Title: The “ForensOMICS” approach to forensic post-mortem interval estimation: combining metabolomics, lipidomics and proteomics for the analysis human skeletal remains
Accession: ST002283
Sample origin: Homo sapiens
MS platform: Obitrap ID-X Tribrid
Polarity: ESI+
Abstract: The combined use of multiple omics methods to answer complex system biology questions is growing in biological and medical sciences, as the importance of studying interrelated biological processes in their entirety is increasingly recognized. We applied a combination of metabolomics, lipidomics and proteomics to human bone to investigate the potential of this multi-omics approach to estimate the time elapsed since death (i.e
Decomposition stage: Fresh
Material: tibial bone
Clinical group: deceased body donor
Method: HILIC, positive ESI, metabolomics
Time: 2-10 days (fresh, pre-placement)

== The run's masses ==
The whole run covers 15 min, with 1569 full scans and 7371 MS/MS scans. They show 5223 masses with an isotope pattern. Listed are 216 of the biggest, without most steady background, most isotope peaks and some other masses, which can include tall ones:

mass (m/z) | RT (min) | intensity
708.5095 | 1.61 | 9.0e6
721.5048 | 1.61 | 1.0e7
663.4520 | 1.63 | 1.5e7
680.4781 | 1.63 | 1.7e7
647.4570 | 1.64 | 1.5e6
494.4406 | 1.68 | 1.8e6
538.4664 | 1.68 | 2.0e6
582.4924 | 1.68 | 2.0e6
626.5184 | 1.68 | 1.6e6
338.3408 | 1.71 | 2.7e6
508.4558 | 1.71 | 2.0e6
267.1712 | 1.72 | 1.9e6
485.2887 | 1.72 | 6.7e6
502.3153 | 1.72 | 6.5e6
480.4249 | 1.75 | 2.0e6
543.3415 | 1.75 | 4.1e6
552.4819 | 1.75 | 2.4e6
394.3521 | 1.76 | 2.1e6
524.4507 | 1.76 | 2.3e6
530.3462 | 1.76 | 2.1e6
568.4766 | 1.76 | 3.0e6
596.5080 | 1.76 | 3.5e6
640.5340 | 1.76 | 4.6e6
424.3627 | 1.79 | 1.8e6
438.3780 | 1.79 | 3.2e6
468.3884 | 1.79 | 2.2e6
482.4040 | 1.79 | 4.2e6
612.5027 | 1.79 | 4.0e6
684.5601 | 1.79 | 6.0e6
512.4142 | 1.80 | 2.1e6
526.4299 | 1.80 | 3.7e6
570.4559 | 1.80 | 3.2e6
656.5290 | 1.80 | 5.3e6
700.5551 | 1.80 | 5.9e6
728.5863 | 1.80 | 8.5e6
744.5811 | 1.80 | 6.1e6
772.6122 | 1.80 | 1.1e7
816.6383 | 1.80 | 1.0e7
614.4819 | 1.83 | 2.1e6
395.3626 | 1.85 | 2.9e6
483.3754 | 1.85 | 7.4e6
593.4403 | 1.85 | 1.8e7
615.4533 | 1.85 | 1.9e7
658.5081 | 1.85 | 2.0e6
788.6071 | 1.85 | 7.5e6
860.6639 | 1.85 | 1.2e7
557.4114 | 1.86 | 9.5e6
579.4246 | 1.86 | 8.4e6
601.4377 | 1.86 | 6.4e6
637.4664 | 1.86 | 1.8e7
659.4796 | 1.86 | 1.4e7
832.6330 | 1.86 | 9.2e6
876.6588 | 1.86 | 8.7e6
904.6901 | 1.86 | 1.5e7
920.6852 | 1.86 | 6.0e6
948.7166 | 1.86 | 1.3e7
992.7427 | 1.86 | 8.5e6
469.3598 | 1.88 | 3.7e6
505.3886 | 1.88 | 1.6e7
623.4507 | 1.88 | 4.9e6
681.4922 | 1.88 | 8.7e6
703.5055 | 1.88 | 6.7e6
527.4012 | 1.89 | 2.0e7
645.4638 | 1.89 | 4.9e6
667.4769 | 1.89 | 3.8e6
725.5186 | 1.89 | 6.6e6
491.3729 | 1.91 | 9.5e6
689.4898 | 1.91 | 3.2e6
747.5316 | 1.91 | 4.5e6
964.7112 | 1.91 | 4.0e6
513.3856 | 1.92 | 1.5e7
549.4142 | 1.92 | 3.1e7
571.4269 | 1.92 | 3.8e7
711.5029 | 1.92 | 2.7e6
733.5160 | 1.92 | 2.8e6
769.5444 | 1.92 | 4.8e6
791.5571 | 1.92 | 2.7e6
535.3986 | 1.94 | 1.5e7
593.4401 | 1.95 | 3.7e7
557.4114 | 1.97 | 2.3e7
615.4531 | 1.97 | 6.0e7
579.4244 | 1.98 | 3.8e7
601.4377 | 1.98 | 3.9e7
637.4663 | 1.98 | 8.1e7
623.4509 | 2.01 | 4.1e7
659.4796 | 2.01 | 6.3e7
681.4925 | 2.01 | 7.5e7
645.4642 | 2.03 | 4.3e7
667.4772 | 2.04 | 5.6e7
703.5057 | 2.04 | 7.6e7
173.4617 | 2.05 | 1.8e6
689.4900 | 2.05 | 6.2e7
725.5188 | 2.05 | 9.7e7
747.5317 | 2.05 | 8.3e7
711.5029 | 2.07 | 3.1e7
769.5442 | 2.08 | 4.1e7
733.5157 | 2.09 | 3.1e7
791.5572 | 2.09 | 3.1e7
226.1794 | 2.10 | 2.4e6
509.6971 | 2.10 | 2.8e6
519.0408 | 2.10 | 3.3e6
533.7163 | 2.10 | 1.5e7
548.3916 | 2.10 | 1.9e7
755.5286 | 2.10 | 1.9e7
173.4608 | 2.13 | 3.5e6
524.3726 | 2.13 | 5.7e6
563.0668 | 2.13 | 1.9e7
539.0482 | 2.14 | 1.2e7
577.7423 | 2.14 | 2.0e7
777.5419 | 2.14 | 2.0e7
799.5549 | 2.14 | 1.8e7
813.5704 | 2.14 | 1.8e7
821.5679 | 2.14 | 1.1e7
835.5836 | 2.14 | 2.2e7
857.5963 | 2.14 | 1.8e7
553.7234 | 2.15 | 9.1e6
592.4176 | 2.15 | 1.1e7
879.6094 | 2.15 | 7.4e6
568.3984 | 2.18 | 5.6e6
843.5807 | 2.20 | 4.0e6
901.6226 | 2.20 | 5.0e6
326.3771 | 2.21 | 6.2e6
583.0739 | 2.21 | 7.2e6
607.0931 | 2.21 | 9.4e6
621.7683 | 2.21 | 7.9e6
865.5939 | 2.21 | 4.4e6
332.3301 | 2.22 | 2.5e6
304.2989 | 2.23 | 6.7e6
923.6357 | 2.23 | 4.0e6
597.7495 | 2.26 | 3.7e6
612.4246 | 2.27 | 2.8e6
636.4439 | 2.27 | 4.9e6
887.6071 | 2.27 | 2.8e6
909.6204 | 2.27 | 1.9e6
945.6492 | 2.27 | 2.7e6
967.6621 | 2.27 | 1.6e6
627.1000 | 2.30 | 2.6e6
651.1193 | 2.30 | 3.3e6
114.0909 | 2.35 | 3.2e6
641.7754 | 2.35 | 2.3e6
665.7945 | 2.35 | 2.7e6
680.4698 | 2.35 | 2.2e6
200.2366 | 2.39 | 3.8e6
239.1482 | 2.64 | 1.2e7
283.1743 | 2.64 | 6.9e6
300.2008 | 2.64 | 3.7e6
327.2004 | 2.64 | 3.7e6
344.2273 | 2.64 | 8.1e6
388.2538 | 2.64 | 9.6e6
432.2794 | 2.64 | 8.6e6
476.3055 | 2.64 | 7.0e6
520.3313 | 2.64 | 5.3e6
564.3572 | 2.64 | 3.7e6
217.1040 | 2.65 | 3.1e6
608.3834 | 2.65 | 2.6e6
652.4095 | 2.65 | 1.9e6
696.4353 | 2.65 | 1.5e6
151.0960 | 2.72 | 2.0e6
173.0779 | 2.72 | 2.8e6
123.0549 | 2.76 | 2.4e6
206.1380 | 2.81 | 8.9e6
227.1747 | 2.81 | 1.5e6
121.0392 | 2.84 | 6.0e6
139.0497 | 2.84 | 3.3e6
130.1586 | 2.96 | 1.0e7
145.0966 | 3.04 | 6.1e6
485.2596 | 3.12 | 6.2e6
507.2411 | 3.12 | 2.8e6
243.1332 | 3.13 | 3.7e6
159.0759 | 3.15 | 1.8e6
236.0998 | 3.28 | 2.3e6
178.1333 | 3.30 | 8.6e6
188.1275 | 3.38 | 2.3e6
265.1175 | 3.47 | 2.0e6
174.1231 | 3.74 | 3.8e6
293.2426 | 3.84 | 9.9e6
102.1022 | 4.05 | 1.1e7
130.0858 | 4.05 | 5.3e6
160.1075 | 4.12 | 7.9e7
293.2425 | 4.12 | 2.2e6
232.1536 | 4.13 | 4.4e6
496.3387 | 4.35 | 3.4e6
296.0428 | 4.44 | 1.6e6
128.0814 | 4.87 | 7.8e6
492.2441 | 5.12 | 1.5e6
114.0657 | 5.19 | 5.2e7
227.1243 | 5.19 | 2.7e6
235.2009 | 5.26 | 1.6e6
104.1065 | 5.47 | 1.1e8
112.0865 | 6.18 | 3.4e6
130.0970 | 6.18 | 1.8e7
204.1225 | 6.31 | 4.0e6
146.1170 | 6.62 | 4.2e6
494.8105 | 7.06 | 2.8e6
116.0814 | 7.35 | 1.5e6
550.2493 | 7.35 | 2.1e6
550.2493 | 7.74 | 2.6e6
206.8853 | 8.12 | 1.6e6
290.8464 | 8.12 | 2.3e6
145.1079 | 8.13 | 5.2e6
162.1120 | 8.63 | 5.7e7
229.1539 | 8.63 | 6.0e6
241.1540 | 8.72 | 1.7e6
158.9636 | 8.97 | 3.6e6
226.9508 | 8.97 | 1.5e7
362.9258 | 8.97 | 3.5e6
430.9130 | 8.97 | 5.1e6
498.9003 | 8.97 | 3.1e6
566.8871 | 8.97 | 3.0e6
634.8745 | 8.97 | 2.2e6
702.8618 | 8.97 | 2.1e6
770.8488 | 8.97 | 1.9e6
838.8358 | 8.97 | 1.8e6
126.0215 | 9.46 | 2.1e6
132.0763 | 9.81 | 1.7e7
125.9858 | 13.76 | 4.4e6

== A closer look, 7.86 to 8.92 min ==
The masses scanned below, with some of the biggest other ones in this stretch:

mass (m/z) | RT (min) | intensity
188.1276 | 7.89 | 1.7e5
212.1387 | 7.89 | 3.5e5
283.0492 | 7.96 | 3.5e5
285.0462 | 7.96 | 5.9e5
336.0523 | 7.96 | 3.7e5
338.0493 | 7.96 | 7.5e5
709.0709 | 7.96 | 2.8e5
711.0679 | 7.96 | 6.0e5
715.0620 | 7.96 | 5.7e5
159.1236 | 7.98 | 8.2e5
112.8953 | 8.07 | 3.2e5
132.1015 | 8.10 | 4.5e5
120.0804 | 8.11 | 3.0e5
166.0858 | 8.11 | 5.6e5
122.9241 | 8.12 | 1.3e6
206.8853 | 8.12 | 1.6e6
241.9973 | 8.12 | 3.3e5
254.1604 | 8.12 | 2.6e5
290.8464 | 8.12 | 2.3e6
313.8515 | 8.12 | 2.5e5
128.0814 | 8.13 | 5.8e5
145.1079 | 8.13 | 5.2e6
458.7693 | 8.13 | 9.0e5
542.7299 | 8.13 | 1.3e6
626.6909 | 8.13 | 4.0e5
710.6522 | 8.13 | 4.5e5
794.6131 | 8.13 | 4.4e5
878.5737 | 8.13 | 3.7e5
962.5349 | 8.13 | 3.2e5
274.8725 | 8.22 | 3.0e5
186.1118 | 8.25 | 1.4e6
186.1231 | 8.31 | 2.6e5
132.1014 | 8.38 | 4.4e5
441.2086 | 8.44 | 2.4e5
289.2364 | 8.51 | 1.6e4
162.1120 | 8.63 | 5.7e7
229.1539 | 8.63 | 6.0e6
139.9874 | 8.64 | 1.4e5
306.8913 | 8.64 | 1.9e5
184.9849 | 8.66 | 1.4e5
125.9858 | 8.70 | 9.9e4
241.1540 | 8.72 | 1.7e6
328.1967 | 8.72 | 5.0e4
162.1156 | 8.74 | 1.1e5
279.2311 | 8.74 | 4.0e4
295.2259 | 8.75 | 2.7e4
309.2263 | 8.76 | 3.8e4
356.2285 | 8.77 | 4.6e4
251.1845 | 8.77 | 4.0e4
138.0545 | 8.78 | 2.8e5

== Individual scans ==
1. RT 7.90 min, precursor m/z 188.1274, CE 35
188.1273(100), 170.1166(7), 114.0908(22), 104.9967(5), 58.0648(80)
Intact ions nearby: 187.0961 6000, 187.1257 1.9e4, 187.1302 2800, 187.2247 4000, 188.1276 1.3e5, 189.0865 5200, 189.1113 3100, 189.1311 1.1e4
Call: Ion formula C9H18NO3+; adduct and structure open.
Fragment ions:
  58.0648 = C3H8N+
  114.0908 = C6H12NO+ (loss of C3H6O2)
  170.1166 = C9H16NO2+ (loss of H2O)
  188.1273 = C9H18NO3+ (precursor)

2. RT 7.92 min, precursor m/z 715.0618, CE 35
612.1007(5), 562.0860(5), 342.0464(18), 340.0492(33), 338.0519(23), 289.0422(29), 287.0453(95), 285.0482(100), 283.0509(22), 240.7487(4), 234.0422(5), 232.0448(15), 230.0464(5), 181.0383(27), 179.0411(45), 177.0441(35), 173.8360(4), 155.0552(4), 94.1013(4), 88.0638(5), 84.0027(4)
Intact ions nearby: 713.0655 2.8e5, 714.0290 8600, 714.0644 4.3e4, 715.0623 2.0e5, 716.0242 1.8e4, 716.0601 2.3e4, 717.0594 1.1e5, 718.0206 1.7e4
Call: Formula: undetermined. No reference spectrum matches.

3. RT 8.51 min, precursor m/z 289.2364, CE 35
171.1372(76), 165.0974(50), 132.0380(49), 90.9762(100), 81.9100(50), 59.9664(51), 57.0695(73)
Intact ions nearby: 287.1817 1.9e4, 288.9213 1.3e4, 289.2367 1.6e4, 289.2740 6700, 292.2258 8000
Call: Ion formula probably C16H33O4+. Some main peaks are unassigned, so the spectrum may be mixed. The spectrum may be mixed.

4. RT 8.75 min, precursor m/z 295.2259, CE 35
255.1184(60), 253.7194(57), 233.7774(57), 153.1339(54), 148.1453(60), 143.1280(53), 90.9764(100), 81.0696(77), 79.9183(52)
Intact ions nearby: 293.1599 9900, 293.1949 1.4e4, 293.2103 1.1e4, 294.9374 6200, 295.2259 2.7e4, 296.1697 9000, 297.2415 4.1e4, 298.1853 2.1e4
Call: Ion formula probably C18H31O3+. A better scan would help confirm this. Some main peaks are unassigned, so the spectrum may be mixed.

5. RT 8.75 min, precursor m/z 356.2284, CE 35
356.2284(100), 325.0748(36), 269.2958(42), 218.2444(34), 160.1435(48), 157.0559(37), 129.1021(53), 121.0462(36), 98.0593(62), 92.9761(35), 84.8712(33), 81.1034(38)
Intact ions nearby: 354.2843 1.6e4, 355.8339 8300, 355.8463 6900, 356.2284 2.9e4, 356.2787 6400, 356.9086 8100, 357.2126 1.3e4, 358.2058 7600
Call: Ion formula C16H30N5O4+; adduct and structure open. Another ion of the same compound would help confirm this.

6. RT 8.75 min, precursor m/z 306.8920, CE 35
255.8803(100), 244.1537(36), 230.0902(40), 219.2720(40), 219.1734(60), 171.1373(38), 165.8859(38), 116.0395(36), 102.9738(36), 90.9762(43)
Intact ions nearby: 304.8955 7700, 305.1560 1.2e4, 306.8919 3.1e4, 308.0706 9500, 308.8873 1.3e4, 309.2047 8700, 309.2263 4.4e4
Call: Reads as inorganic or metal-containing ion. A better scan would help confirm this.

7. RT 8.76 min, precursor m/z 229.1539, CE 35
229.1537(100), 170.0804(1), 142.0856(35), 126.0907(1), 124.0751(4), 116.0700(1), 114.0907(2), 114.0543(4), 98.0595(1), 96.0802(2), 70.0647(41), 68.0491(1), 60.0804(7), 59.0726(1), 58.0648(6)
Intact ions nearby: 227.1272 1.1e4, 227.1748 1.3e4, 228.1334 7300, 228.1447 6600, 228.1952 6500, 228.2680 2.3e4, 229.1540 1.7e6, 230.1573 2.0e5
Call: [M]+ of C11H21N2O3, probably Tmap, CC(C(=O)N1CCCC1C(=O)[O-])[N+](C)(C)C. Class: Carboxylic acids and derivatives.
Fragment ions:
  58.0648 = C3H8N+
  60.0804 = C3H10N+ protonated trimethylamine
  70.0647 = C4H8N+ pyrrolinium (proline/pyrrolidine immonium)
  96.0802 = C6H10N+
  114.0543 = C5H8NO2+
  114.0907 = C6H12NO+
  124.0751 = C7H10NO+
  142.0856 = C7H12NO2+ (loss of C4H9NO)
  229.1537 = C11H21N2O3+ (precursor)
Candidates for C11H20N2O3 [M]+, with the chance of each:
  Tmap, CC(C(=O)N1CCCC1C(=O)[O-])[N+](C)(C)C: 70%
  not listed: 30%

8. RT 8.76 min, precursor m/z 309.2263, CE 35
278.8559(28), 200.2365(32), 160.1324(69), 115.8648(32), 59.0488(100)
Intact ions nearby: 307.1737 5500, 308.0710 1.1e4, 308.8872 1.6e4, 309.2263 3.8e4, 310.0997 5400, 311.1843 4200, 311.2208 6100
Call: Ion formula probably C15H33O6+. A better scan would help confirm this.

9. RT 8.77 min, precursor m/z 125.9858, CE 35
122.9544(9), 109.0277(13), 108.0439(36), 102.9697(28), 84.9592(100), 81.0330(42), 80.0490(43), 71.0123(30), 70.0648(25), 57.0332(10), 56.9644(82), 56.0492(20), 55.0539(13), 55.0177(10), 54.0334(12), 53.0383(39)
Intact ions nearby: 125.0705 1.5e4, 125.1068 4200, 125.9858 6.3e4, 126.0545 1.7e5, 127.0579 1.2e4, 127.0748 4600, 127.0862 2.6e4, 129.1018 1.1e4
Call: Formula: undetermined. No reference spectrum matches. The spectrum may be mixed.

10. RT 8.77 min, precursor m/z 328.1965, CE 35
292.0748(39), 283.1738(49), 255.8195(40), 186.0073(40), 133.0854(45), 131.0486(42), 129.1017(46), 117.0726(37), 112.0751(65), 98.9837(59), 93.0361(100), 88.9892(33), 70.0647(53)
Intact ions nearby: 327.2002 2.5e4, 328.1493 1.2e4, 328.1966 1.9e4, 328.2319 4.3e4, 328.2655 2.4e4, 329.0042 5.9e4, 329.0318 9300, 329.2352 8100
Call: Ion formula probably C14H26N5O4+. A better scan would help confirm this. Some main peaks are unassigned, so the spectrum may be mixed. The spectrum may be mixed.

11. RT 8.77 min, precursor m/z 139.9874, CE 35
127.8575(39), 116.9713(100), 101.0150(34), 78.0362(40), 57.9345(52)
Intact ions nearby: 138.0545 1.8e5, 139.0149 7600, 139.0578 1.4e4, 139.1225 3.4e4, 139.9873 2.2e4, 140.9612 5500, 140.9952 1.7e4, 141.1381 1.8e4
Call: Reads as inorganic or metal-containing ion.

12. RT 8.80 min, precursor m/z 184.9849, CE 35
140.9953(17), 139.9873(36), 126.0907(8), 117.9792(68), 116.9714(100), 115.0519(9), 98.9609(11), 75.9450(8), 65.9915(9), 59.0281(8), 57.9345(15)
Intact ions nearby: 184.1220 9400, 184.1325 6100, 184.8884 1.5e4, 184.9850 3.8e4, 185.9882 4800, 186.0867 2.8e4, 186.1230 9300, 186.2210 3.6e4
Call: Reads as inorganic or metal-containing ion.

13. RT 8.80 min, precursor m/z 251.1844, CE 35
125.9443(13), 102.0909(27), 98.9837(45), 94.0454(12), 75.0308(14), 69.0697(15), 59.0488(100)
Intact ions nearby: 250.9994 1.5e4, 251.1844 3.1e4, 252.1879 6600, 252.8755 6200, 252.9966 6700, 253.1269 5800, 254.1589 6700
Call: Ion formula probably C12H27O5+.
Fragment ions:
  59.0488 = C3H7O+
  69.0697 = C5H9+
Candidates for C12H26O5 [M+H]+, with the chance of each:
  Tetrapropylene glycol, CC(O)COC(C)COC(C)COC(C)CO: 15%
  not listed: 85%

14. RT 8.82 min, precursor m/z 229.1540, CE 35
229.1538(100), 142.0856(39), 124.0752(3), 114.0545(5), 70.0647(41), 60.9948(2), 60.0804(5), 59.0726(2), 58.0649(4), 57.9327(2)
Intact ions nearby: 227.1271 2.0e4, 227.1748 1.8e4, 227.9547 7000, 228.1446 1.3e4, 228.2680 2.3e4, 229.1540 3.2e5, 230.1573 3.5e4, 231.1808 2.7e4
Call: Tentatively Tmap, CC(C(=O)N1CCCC1C(=O)[O-])[N+](C)(C)C (C11H21N2O3, [M]+). Class: Carboxylic acids and derivatives.
Fragment ions:
  58.0649 = C3H8N+
  60.0804 = C3H10N+
  70.0647 = C4H8N+
  114.0545 = C5H8NO2+
  124.0752 = C7H10NO+
  142.0856 = C7H12NO2+ (loss of C4H9NO)
  229.1538 = C11H21N2O3+ (precursor)
Candidates for C11H20N2O3 [M]+, with the chance of each:
  Tmap, CC(C(=O)N1CCCC1C(=O)[O-])[N+](C)(C)C: 70%
  not listed: 30%

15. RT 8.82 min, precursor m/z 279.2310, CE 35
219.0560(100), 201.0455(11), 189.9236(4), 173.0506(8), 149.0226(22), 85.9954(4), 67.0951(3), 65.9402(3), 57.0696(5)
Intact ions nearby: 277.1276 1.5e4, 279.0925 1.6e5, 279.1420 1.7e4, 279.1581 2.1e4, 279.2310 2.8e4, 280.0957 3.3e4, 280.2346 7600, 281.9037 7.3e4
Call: Ion formula probably C18H31O2+. Another ion of the same compound would help confirm this. The spectrum may be mixed.

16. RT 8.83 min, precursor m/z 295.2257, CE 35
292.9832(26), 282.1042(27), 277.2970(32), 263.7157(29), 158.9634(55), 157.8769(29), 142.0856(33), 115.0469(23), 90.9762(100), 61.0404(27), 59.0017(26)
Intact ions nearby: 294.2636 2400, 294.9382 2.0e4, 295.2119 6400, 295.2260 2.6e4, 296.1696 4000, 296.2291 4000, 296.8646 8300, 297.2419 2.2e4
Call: Ion formula probably C18H31O3+. A better scan would help confirm this. Some main peaks are unassigned, so the spectrum may be mixed. The spectrum may be mixed.

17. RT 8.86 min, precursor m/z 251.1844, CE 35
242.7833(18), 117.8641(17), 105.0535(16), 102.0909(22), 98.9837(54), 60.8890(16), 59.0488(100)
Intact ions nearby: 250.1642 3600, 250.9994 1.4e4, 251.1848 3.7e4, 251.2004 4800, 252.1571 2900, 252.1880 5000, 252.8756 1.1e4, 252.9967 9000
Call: Ion formula probably C12H27O5+. A better scan would help confirm this. Some main peaks are unassigned, so the spectrum may be mixed.

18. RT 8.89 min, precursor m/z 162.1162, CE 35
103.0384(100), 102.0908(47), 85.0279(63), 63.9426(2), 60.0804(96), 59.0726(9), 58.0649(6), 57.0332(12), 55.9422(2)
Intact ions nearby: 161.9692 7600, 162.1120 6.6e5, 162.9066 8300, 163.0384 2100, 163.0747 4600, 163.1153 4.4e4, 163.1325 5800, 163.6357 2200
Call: Formula: undetermined. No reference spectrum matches. The spectrum may be mixed.

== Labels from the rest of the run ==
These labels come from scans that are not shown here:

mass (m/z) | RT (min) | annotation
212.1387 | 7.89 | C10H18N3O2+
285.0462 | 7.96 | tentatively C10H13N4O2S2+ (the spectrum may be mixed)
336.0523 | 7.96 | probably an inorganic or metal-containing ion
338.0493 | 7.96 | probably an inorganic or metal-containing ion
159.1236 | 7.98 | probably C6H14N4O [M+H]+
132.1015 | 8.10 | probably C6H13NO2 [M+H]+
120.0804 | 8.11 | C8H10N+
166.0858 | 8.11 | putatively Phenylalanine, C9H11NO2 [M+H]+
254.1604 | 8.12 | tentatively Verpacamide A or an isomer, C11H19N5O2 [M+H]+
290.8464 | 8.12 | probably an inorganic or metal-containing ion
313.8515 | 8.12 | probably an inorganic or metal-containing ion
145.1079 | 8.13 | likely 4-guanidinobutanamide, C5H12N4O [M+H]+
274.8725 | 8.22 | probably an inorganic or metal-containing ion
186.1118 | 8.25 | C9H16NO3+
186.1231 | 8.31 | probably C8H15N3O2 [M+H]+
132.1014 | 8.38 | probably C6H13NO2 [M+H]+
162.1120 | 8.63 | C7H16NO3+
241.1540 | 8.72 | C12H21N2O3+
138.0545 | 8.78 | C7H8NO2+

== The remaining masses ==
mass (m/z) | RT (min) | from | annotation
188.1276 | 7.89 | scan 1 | C9H18NO3+
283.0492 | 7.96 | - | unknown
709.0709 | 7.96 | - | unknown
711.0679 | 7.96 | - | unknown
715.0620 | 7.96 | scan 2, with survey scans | probably an isotope peak of 713.0649
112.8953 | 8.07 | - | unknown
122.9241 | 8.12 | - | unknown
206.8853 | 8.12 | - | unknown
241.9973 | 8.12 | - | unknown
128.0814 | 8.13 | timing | probably [M+H-NH3]+ of the molecule that gives 145.1079 (likely 4-guanidinobutanamide)
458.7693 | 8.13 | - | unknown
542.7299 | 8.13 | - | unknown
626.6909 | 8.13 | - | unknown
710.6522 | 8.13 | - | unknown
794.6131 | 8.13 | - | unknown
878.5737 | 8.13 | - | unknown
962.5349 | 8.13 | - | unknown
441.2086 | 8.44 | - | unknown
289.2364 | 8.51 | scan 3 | tentatively C16H33O4+ (the spectrum may be mixed)
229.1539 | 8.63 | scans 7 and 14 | likely Tmap, C11H21N2O3 [M]+
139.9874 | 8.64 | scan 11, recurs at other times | probably an inorganic or metal-containing ion (perhaps background, or a peak's tail)
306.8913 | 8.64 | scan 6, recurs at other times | probably an inorganic or metal-containing ion (perhaps background, or a peak's tail)
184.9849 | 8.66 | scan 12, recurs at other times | probably an inorganic or metal-containing ion (perhaps background, or a peak's tail)
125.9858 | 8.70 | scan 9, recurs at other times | unknown (perhaps background, or a peak's tail)
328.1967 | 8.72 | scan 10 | tentatively C14H26N5O4+ (the spectrum may be mixed)
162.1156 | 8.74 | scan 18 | unknown
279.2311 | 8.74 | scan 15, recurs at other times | tentatively C18H31O2+ (the spectrum may be mixed) (perhaps background, or a peak's tail)
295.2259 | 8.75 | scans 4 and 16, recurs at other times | tentatively C18H31O3+ (the spectrum may be mixed) (perhaps background, or a peak's tail)
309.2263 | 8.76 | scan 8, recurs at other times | tentatively C15H33O6+ (perhaps background, or a peak's tail)
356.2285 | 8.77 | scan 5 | probably C16H30N5O4+
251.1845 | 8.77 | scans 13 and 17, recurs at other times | tentatively C12H27O5+ (perhaps background, or a peak's tail)

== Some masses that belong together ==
- At 8.13 min, 2 masses probably come from one molecule, likely 4-guanidinobutanamide (C5H12N4O): 145.1079 [M+H]+ and 128.0814 [M+H-NH3]+.